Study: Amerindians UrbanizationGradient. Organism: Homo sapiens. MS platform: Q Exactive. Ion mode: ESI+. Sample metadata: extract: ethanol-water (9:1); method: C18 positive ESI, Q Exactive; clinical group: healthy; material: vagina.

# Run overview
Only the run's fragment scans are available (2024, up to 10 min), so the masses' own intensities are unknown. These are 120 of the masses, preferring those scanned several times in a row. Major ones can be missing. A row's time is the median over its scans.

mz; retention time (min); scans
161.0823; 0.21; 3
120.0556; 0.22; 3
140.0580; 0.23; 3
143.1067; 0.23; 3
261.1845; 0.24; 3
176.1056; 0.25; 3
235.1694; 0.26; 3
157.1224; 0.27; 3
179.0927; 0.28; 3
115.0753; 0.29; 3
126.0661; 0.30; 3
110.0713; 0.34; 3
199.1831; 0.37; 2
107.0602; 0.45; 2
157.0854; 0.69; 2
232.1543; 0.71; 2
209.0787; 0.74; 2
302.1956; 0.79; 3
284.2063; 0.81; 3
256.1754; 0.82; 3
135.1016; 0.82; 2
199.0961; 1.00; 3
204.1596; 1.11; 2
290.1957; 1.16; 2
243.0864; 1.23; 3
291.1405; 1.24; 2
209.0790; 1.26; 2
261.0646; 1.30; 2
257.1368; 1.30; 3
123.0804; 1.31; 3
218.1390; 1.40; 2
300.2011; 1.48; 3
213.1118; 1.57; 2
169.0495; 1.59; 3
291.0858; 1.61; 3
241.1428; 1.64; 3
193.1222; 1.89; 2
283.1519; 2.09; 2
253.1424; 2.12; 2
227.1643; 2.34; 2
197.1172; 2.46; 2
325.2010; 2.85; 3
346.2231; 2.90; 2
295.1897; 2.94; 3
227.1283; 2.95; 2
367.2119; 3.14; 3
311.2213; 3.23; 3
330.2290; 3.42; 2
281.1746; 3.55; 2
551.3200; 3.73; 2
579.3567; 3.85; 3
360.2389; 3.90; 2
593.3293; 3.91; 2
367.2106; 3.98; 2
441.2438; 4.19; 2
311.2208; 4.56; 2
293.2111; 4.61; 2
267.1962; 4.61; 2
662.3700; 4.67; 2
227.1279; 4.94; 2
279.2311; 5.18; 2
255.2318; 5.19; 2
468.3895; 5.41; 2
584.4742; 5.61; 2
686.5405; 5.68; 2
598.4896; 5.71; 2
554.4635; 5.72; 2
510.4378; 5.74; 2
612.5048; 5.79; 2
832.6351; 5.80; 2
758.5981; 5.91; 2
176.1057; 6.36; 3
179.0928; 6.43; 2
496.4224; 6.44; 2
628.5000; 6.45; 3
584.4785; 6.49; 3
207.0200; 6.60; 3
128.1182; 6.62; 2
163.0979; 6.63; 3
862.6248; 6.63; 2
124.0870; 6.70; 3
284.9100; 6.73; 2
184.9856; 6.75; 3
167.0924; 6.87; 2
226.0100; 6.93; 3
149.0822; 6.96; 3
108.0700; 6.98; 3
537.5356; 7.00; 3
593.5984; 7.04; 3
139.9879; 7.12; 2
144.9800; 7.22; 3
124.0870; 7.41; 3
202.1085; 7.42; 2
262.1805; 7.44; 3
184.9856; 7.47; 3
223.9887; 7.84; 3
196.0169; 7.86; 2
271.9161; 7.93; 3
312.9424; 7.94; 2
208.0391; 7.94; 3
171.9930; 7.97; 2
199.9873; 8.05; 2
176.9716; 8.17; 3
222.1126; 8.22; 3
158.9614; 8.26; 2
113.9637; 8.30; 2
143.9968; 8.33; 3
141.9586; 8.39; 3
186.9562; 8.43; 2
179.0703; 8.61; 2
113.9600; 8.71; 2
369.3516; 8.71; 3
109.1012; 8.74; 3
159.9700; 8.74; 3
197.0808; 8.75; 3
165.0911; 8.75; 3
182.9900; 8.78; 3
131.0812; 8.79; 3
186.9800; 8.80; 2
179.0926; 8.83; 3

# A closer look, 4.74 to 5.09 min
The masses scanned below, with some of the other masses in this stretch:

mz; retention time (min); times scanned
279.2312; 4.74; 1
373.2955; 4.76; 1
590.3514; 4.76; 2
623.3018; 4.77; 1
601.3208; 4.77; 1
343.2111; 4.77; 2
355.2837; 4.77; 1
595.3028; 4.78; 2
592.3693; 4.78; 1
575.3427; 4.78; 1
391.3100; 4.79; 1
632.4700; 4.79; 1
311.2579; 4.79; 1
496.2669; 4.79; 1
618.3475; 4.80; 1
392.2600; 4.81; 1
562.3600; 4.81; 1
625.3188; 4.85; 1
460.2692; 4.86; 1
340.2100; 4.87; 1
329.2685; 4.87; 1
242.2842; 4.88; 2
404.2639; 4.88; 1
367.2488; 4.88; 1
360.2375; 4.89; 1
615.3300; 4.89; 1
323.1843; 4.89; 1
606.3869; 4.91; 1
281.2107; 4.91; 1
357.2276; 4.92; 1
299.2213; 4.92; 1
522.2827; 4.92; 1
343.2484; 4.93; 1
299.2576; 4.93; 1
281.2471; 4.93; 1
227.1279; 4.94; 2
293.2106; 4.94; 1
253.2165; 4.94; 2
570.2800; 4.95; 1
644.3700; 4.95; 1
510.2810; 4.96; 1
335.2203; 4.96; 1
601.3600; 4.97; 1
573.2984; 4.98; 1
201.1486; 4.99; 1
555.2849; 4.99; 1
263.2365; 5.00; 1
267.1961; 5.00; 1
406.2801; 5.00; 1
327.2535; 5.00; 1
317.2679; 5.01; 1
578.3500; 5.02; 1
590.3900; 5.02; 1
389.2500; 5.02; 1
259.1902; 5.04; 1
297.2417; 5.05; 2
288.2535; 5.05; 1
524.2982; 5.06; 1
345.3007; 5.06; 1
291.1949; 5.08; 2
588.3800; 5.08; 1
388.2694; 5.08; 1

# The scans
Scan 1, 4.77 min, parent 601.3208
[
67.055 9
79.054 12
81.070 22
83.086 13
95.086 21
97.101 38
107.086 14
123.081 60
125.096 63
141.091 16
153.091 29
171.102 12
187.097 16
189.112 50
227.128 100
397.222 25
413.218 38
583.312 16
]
Likely formula C30H48O12 ([M+H]+, ion C30H49O12+). Confidence 0.93.
Peak assignments: 583.312 C30H47O11+ loss of H2O | 413.218 C21H33O8+ | 397.222 C21H33O7+ | 227.128 C12H19O4+ | 189.112 C9H17O4+ | 187.097 C9H15O4+ | 171.102 C9H15O3+ | 153.091 C9H13O2+ | 141.091 C8H13O2+ | 107.086 C8H11+ | 97.101 C7H13+ | 95.086 C7H11+ | 83.086 C6H11+ | 81.070 C6H9+ | 79.054 C6H7+ | 67.055 C5H7+

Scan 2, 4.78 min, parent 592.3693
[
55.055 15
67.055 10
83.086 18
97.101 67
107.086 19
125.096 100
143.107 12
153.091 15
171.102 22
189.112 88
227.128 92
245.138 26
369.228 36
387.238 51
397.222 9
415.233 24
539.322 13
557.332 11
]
Likely formula C29H50O11 ([M+NH4]+, ion C29H54NO11+). Confidence 1.00.
Peak assignments: 557.332 C29H49O10+ loss of H2O + NH3 | 539.322 C29H47O9+ loss of 2 H2O + NH3 | 415.233 C21H35O8+ | 387.238 C20H35O7+ | 369.228 C20H33O6+ | 245.138 C12H21O5+ | 227.128 C12H19O4+ | 189.112 C9H17O4+ | 171.102 C9H15O3+ | 153.091 C9H13O2+ | 143.107 C8H15O2+ | 107.086 C8H11+ | 97.101 C7H13+ | 83.086 C6H11+ | 67.055 C5H7+ | 55.055 C4H7+

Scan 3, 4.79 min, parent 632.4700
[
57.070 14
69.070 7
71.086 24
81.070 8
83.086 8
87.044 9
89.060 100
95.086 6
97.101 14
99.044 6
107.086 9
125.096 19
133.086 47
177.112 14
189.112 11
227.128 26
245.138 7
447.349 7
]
Fragments with one fitting formula: 133.086 C6H13O3+, 107.086 C8H11+, 99.044 C5H7O2+, 97.101 C7H13+, 95.086 C7H11+, 89.060 C4H9O2+, 87.044 C4H7O2+, 83.086 C6H11+, 81.070 C6H9+, 71.086 C5H11+, 69.070 C5H9+, 57.070 C4H9+. Often a marker: 133.086 (polyethylene glycol unit), 89.060 (polyethylene glycol unit); isomers are possible.

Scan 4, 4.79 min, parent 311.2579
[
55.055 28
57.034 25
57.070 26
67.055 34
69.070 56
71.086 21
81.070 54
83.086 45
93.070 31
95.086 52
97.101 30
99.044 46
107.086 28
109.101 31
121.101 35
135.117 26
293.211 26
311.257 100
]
Ion formula C19H35O3+; adduct and structure open. Confidence 1.00. Likely class: Glycerolipids.
Peak assignments: 311.257 precursor | 135.117 C10H15+ | 109.101 C8H13+ | 107.086 C8H11+ | 99.044 C5H7O2+ | 97.101 C7H13+ | 95.086 C7H11+ | 93.070 C7H9+ | 83.086 C6H11+ | 81.070 C6H9+ | 71.086 C5H11+ | 69.070 C5H9+ | 67.055 C5H7+ | 57.070 C4H9+ | 57.034 C3H5O+ | 55.055 C4H7+

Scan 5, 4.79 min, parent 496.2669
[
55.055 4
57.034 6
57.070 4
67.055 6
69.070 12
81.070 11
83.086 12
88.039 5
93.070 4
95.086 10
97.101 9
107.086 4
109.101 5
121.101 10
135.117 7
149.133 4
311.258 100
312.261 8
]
Ion formula C22H43NO9P+; adduct and structure open. Confidence 1.00. Likely class: Glycerophospholipids.
Peak assignments: 311.258 C19H35O3+ | 135.117 C10H15+ | 109.101 C8H13+ | 107.086 C8H11+ | 97.101 C7H13+ | 95.086 C7H11+ | 93.070 C7H9+ | 88.039 C3H6NO2+ | 83.086 C6H11+ | 81.070 C6H9+ | 69.070 C5H9+ | 67.055 C5H7+ | 57.034 C3H5O+ | 55.055 C4H7+

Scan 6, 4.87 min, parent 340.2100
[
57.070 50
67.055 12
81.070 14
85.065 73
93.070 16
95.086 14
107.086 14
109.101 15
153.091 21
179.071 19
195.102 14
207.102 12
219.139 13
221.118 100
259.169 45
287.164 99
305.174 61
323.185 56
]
Likely formula C18H26O5 ([M+NH4]+, ion C18H30NO5+). Confidence 0.98.
Peak assignments: 323.185 C18H27O5+ loss of NH3 | 305.174 C18H25O4+ loss of H2O + NH3 | 287.164 C18H23O3+ loss of 2 H2O + NH3 | 259.169 C17H23O2+ | 221.118 C13H17O3+ | 219.139 C14H19O2+ | 207.102 C12H15O3+ | 195.102 C11H15O3+ | 179.071 C10H11O3+ | 153.091 C9H13O2+ | 109.101 C8H13+ | 107.086 C8H11+ | 95.086 C7H11+ | 93.070 C7H9+ | 85.065 C5H9O+ | 81.070 C6H9+ | 67.055 C5H7+ | 57.070 C4H9+

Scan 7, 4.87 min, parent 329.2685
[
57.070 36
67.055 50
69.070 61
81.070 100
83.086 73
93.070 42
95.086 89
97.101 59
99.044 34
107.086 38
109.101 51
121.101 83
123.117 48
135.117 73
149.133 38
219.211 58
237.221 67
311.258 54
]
[M+H]+ of MG 16:1, C19H36O4. Confidence 0.97.
Peak assignments: 311.258 C19H35O3+ loss of H2O | 237.221 C16H29O+ loss of C3H8O3 | 219.211 C16H27+ | 149.133 C11H17+ | 135.117 C10H15+ | 123.117 C9H15+ | 109.101 C8H13+ | 107.086 C8H11+ | 99.044 C5H7O2+ | 97.101 C7H13+ | 95.086 C7H11+ | 93.070 C7H9+ | 83.086 C6H11+ | 81.070 C6H9+ | 69.070 C5H9+ | 67.055 C5H7+ | 57.070 C4H9+

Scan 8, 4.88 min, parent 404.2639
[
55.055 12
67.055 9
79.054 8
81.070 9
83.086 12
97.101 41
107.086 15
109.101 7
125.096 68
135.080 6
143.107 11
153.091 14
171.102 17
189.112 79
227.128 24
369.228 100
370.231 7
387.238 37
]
Likely formula C20H34O7 ([M+NH4]+, ion C20H38NO7+). Confidence 0.96.
Peak assignments: 387.238 C20H35O7+ loss of NH3 | 369.228 C20H33O6+ loss of H2O + NH3 | 227.128 C12H19O4+ | 189.112 C9H17O4+ | 171.102 C9H15O3+ | 153.091 C9H13O2+ | 143.107 C8H15O2+ | 135.080 C9H11O+ | 109.101 C8H13+ | 107.086 C8H11+ | 97.101 C7H13+ | 83.086 C6H11+ | 81.070 C6H9+ | 79.054 C6H7+ | 67.055 C5H7+ | 55.055 C4H7+

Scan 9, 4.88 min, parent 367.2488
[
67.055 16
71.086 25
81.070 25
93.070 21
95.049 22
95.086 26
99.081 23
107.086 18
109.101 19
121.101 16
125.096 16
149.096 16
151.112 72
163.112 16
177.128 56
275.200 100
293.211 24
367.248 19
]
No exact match. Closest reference: FA 18:2;O3 ([M+H-H2O]+ 311.2217), shifted by +56.0262 (+C3H4O). That gives C21H35O5+. The link is tentative.
Peak assignments: 367.248 precursor | 293.211 C18H29O3+ loss of C3H6O2 | 275.200 C18H27O2+ loss of C3H8O3 | 177.128 C12H17O+ | 163.112 C11H15O+ | 151.112 C10H15O+ | 149.096 C10H13O+ | 109.101 C8H13+ | 107.086 C8H11+ | 95.086 C7H11+ | 95.049 C6H7O+ | 93.070 C7H9+ | 81.070 C6H9+ | 67.055 C5H7+

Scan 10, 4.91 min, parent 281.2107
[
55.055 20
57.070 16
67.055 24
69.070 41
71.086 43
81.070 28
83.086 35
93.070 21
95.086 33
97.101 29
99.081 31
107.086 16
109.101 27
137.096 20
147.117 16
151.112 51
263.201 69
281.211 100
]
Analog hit: FA 18:3;O | [M+H]+ | delta -14.0157 | -CH2. Formula C17H28O3, [M+H]+. Suggests one CH2 fewer (demethylated form or lower homolog). Treat the relationship as a lead only.
Peak assignments: 281.211 precursor | 263.201 C17H27O2+ loss of H2O | 151.112 C10H15O+ | 147.117 C11H15+ | 137.096 C9H13O+ | 109.101 C8H13+ | 107.086 C8H11+ | 99.081 C6H11O+ | 97.101 C7H13+ | 95.086 C7H11+ | 93.070 C7H9+ | 83.086 C6H11+ | 81.070 C6H9+ | 71.086 C5H11+ | 69.070 C5H9+ | 67.055 C5H7+ | 57.070 C4H9+ | 55.055 C4H7+

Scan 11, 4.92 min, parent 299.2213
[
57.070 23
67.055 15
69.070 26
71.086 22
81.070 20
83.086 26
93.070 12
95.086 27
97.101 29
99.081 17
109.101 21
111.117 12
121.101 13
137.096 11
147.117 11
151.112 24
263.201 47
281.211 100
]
Likely formula C17H30O4 ([M+H]+, ion C17H31O4+). Confidence 0.86.
Peak assignments: 281.211 C17H29O3+ loss of H2O | 263.201 C17H27O2+ loss of 2 H2O | 151.112 C10H15O+ | 147.117 C11H15+ | 137.096 C9H13O+ | 111.117 C8H15+ | 109.101 C8H13+ | 99.081 C6H11O+ | 97.101 C7H13+ | 95.086 C7H11+ | 93.070 C7H9+ | 83.086 C6H11+ | 81.070 C6H9+ | 71.086 C5H11+ | 69.070 C5H9+ | 67.055 C5H7+ | 57.070 C4H9+

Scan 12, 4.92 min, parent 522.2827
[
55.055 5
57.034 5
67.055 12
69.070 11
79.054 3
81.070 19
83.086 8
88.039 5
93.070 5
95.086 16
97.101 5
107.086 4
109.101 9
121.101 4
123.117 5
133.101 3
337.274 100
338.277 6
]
Ion formula C24H45NO9P+; adduct and structure open. Confidence 0.99. Likely class: Glycerophospholipids.
Peak assignments: 337.274 C21H37O3+ | 123.117 C9H15+ | 109.101 C8H13+ | 107.086 C8H11+ | 97.101 C7H13+ | 95.086 C7H11+ | 93.070 C7H9+ | 88.039 C3H6NO2+ | 83.086 C6H11+ | 81.070 C6H9+ | 69.070 C5H9+ | 67.055 C5H7+ | 57.034 C3H5O+ | 55.055 C4H7+

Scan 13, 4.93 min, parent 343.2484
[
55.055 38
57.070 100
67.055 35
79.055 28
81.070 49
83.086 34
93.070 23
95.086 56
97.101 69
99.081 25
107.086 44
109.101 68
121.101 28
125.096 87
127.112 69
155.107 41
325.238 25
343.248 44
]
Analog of FA 18:2;O; mass difference +46.0055, +CH2O2. Likely C19H34O5, observed as [M+H]+. The scaffold is a hypothesis.
Peak assignments: 343.248 precursor | 325.238 C19H33O4+ loss of H2O | 155.107 C9H15O2+ | 109.101 C8H13+ | 107.086 C8H11+ | 99.081 C6H11O+ | 97.101 C7H13+ | 95.086 C7H11+ | 93.070 C7H9+ | 83.086 C6H11+ | 81.070 C6H9+ | 79.055 C6H7+ | 67.055 C5H7+ | 57.070 C4H9+ | 55.055 C4H7+

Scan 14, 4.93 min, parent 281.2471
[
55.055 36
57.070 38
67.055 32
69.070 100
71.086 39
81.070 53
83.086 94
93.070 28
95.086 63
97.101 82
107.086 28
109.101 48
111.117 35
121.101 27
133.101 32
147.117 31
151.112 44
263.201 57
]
Ion formula C18H33O2+; adduct and structure open. Confidence 1.00. Likely class: Fatty Acyls.
Peak assignments: 151.112 C10H15O+ | 147.117 C11H15+ | 133.101 C10H13+ | 111.117 C8H15+ | 109.101 C8H13+ | 107.086 C8H11+ | 97.101 C7H13+ | 95.086 C7H11+ | 93.070 C7H9+ | 83.086 C6H11+ | 81.070 C6H9+ | 71.086 C5H11+ | 69.070 C5H9+ | 67.055 C5H7+ | 57.070 C4H9+ | 55.055 C4H7+

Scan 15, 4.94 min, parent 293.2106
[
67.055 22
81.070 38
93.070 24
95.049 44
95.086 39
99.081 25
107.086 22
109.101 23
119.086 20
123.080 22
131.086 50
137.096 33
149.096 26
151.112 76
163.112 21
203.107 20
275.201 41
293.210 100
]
Ion formula C18H29O3+; adduct and structure open. Confidence 0.99.
Peak assignments: 293.210 precursor | 275.201 C18H27O2+ loss of H2O | 163.112 C11H15O+ | 151.112 C10H15O+ | 149.096 C10H13O+ | 137.096 C9H13O+ | 131.086 C10H11+ | 119.086 C9H11+ | 109.101 C8H13+ | 107.086 C8H11+ | 99.081 C6H11O+ | 95.086 C7H11+ | 95.049 C6H7O+ | 93.070 C7H9+ | 81.070 C6H9+ | 67.055 C5H7+

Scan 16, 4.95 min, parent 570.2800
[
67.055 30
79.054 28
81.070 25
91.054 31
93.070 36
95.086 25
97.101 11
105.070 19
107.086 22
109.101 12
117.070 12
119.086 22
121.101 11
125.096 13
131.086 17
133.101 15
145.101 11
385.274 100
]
[M+H]+ of C28H44NO9P. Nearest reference: LPS 22:6; the fit is partial. (lysophosphatidylserine).
Peak assignments: 385.274 C25H37O3+ | 145.101 C11H13+ | 133.101 C10H13+ | 131.086 C10H11+ | 119.086 C9H11+ | 117.070 C9H9+ | 109.101 C8H13+ | 107.086 C8H11+ | 105.070 C8H9+ | 95.086 C7H11+ | 93.070 C7H9+ | 91.054 C7H7+

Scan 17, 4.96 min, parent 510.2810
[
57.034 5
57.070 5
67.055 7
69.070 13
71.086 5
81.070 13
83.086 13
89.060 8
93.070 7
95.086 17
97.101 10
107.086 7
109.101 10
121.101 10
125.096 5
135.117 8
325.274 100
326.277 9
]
Ion formula C23H45NO9P+; adduct and structure open. Confidence 0.94. Likely class: Glycerophospholipids.
Peak assignments: 325.274 C20H37O3+ | 135.117 C10H15+ | 109.101 C8H13+ | 107.086 C8H11+ | 97.101 C7H13+ | 95.086 C7H11+ | 93.070 C7H9+ | 89.060 C4H9O2+ | 83.086 C6H11+ | 81.070 C6H9+ | 71.086 C5H11+ | 69.070 C5H9+ | 67.055 C5H7+ | 57.070 C4H9+ | 57.034 C3H5O+

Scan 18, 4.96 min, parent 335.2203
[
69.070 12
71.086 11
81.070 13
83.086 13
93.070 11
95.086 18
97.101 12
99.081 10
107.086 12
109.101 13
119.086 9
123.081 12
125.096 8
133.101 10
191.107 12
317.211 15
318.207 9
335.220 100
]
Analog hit: FA 18:3;O2 | [M+H-H2O]+ | delta +42.0106 | +C2H2O. Ion formula C20H31O4+. The formula is firmer than the structure.
Peak assignments: 335.220 precursor | 317.211 C20H29O3+ loss of H2O | 191.107 C12H15O2+ | 133.101 C10H13+ | 119.086 C9H11+ | 109.101 C8H13+ | 107.086 C8H11+ | 97.101 C7H13+ | 95.086 C7H11+ | 93.070 C7H9+ | 83.086 C6H11+ | 81.070 C6H9+ | 69.070 C5H9+

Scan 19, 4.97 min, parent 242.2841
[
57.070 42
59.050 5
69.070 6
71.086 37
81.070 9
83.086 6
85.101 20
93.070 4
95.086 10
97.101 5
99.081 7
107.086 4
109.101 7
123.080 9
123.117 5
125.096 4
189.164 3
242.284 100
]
Ion formula C16H36N+; adduct and structure open. Confidence 1.00. Likely class: Organonitrogen compounds.
Peak assignments: 242.284 precursor | 97.101 C7H13+ | 85.101 C6H13+ | 83.086 C6H11+ | 71.086 C5H11+ | 69.070 C5H9+ | 57.070 C4H9+

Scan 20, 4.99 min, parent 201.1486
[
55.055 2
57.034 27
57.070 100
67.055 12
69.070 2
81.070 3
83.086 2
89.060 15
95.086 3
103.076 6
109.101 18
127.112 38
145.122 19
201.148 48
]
Ion formula C11H21O3+; adduct and structure open. Confidence 1.00.
Peak assignments: 201.148 precursor | 145.122 C8H17O2+ loss of C3H4O | 127.112 C8H15O+ loss of C3H6O2 | 109.101 C8H13+ loss of C3H8O3 | 103.076 C5H11O2+ loss of C6H10O | 67.055 C5H7+ | 57.070 C4H9+ | 57.034 C3H5O+

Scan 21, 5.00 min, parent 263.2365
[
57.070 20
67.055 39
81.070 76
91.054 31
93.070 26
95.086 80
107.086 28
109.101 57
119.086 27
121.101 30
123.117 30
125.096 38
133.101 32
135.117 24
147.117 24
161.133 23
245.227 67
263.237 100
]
Ion formula C18H31O+; adduct and structure open. Confidence 1.00. Likely class: Fatty Acyls.
Peak assignments: 263.237 precursor | 245.227 C18H29+ loss of H2O | 161.133 C12H17+ | 147.117 C11H15+ | 135.117 C10H15+ | 133.101 C10H13+ | 123.117 C9H15+ | 119.086 C9H11+ | 109.101 C8H13+ | 107.086 C8H11+ | 95.086 C7H11+ | 93.070 C7H9+ | 91.054 C7H7+ | 81.070 C6H9+ | 67.055 C5H7+ | 57.070 C4H9+

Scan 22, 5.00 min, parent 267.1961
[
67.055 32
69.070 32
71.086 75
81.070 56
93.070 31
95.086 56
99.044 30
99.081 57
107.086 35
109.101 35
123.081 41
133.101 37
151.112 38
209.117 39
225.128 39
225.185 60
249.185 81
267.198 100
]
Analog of FA 18:3;O; mass difference -28.0313, -C2H4. So [M+H]+ of C16H26O3. Treat the relationship as a lead only.
Peak assignments: 267.198 precursor | 249.185 C16H25O2+ loss of H2O | 151.112 C10H15O+ | 133.101 C10H13+ | 109.101 C8H13+ | 107.086 C8H11+ | 99.081 C6H11O+ | 95.086 C7H11+ | 93.070 C7H9+ | 81.070 C6H9+ | 71.086 C5H11+ | 69.070 C5H9+ | 67.055 C5H7+

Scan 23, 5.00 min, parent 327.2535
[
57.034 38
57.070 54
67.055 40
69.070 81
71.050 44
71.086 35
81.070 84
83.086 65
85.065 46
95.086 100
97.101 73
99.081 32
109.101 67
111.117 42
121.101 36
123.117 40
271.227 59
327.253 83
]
Ion formula C19H35O4+; adduct and structure open. Confidence 1.00.
Peak assignments: 327.253 precursor | 271.227 C16H31O3+ loss of C3H4O | 123.117 C9H15+ | 111.117 C8H15+ | 109.101 C8H13+ | 99.081 C6H11O+ | 97.101 C7H13+ | 95.086 C7H11+ | 85.065 C5H9O+ | 83.086 C6H11+ | 81.070 C6H9+ | 71.086 C5H11+ | 71.050 C4H7O+ | 69.070 C5H9+ | 67.055 C5H7+ | 57.070 C4H9+ | 57.034 C3H5O+

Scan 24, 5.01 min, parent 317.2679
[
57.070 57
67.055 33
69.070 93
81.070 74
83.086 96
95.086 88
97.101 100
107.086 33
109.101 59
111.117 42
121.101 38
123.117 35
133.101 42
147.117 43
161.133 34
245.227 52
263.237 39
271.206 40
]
[M+H]+ of C18H36O4; probably 9,10-Dihydroxystearic acid, CCCCCCCCC(O)C(O)CCCCCCCC(=O)O or a near isomer. Confidence 0.83. Likely class: Fatty Acyls.
Peak assignments: 263.237 C18H31O+ loss of 3 H2O | 245.227 C18H29+ | 161.133 C12H17+ | 147.117 C11H15+ | 133.101 C10H13+ | 123.117 C9H15+ | 111.117 C8H15+ | 109.101 C8H13+ | 107.086 C8H11+ | 97.101 C7H13+ | 95.086 C7H11+ | 83.086 C6H11+ | 81.070 C6H9+ | 69.070 C5H9+ | 67.055 C5H7+ | 57.070 C4H9+

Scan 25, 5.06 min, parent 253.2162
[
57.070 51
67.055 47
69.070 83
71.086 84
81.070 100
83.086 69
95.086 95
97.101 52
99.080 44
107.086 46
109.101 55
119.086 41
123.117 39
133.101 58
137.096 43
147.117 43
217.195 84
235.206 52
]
Level 3: related to the [M+H-H2O]+ ion of 16-hydroxypalmitic acid, O=C(O)CCCCCCCCCCCCCCCO, with -H2 (-2.0157 Da). That gives C16H29O2+. The scaffold is a hypothesis.
Peak assignments: 235.206 C16H27O+ loss of H2O | 217.195 C16H25+ loss of 2 H2O | 137.096 C9H13O+ | 133.101 C10H13+ | 123.117 C9H15+ | 119.086 C9H11+ | 109.101 C8H13+ | 107.086 C8H11+ | 99.080 C6H11O+ | 97.101 C7H13+ | 95.086 C7H11+ | 83.086 C6H11+ | 81.070 C6H9+ | 71.086 C5H11+ | 69.070 C5H9+ | 67.055 C5H7+ | 57.070 C4H9+

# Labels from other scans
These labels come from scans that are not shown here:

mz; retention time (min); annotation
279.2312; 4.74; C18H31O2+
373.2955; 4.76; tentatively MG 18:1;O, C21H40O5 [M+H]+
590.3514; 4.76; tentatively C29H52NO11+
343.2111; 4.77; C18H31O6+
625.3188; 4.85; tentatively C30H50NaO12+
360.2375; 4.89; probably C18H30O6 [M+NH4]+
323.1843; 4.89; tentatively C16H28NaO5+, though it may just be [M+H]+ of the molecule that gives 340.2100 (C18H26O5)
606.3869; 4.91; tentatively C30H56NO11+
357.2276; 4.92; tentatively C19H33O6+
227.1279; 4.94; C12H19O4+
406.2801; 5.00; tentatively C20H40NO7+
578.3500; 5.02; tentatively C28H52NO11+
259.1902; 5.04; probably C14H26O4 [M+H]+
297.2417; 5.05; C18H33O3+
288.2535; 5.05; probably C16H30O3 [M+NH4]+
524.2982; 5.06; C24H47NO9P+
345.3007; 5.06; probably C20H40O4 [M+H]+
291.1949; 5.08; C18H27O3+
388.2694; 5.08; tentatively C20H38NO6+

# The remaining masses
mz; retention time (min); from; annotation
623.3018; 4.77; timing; probably [M+Na]+ of the molecule that gives 601.3208 (C30H48O12)
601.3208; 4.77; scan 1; probably C30H48O12 [M+H]+
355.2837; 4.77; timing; probably [M+H-H2O]+ of the molecule that gives 373.2955 (tentatively MG 18:1;O)
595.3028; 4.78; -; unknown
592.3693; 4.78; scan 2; probably C29H50O11 [M+NH4]+
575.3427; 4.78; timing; probably [M+H]+ of the molecule that gives 592.3693 (C29H50O11)
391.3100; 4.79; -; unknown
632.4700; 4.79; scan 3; unknown
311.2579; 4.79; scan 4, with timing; probably [M+H-H2O]+ of the molecule that gives 329.2685 (MG 16:1)
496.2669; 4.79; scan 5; C22H43NO9P+
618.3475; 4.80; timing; probably [M+NH4]+ of the molecule that gives 601.3208 (C30H48O12)
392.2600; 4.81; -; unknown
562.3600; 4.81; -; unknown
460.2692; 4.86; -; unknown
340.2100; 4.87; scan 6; probably C18H26O5 [M+NH4]+
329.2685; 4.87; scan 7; MG 16:1, C19H36O4 [M+H]+
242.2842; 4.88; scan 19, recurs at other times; C16H36N+ (perhaps background, or a peak's tail)
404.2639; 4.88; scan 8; probably C20H34O7 [M+NH4]+
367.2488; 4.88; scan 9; C21H35O5+
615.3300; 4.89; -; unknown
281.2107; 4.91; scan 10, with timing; probably [M+H-H2O]+ of the molecule that gives 299.2213 (C17H30O4)
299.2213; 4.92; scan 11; probably C17H30O4 [M+H]+
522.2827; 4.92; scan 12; C24H45NO9P+
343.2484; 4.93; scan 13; probably C19H34O5 [M+H]+
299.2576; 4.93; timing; probably [M+H-H2O]+ of the molecule that gives 317.2679 (likely 9,10-Dihydroxystearic acid or an isomer)
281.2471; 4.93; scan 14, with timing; probably [M+H-2H2O]+ of the molecule that gives 317.2679 (likely 9,10-Dihydroxystearic acid or an isomer)
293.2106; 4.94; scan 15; C18H29O3+
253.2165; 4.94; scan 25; C16H29O2+
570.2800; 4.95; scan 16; tentatively LPS 22:6 or an isomer, C28H44NO9P [M+H]+
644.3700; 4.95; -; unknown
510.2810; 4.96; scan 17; C23H45NO9P+
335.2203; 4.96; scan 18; C20H31O4+
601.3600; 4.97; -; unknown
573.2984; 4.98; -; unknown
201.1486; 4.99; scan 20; C11H21O3+
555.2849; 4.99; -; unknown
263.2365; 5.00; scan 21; C18H31O+
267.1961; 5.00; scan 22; probably C16H26O3 [M+H]+
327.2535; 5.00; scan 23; C19H35O4+
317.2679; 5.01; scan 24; likely 9,10-Dihydroxystearic acid or an isomer, C18H36O4 [M+H]+
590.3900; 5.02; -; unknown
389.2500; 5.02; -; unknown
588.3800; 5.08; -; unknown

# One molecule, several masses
- At 4.76 min, 2 masses probably come from one molecule, tentatively MG 18:1;O (C21H40O5): 373.2955 [M+H]+ and 355.2837 [M+H-H2O]+.
- At 4.77 min, 3 masses probably come from one molecule, C30H48O12: 601.3208 [M+H]+, 623.3018 [M+Na]+ and 618.3475 [M+NH4]+.
- At 4.78 min, 2 masses probably come from one molecule, C29H50O11: 592.3693 [M+NH4]+ and 575.3427 [M+H]+.
- At 4.87 min, 2 masses probably come from one molecule, MG 16:1 (C19H36O4): 329.2685 [M+H]+ and 311.2579 [M+H-H2O]+.
- At 4.92 min, 2 masses probably come from one molecule, C17H30O4: 299.2213 [M+H]+ and 281.2107 [M+H-H2O]+.
- At 5.01 min, 3 masses probably come from one molecule, likely 9,10-Dihydroxystearic acid or an isomer (C18H36O4): 317.2679 [M+H]+, 299.2576 [M+H-H2O]+ and 281.2471 [M+H-2H2O]+.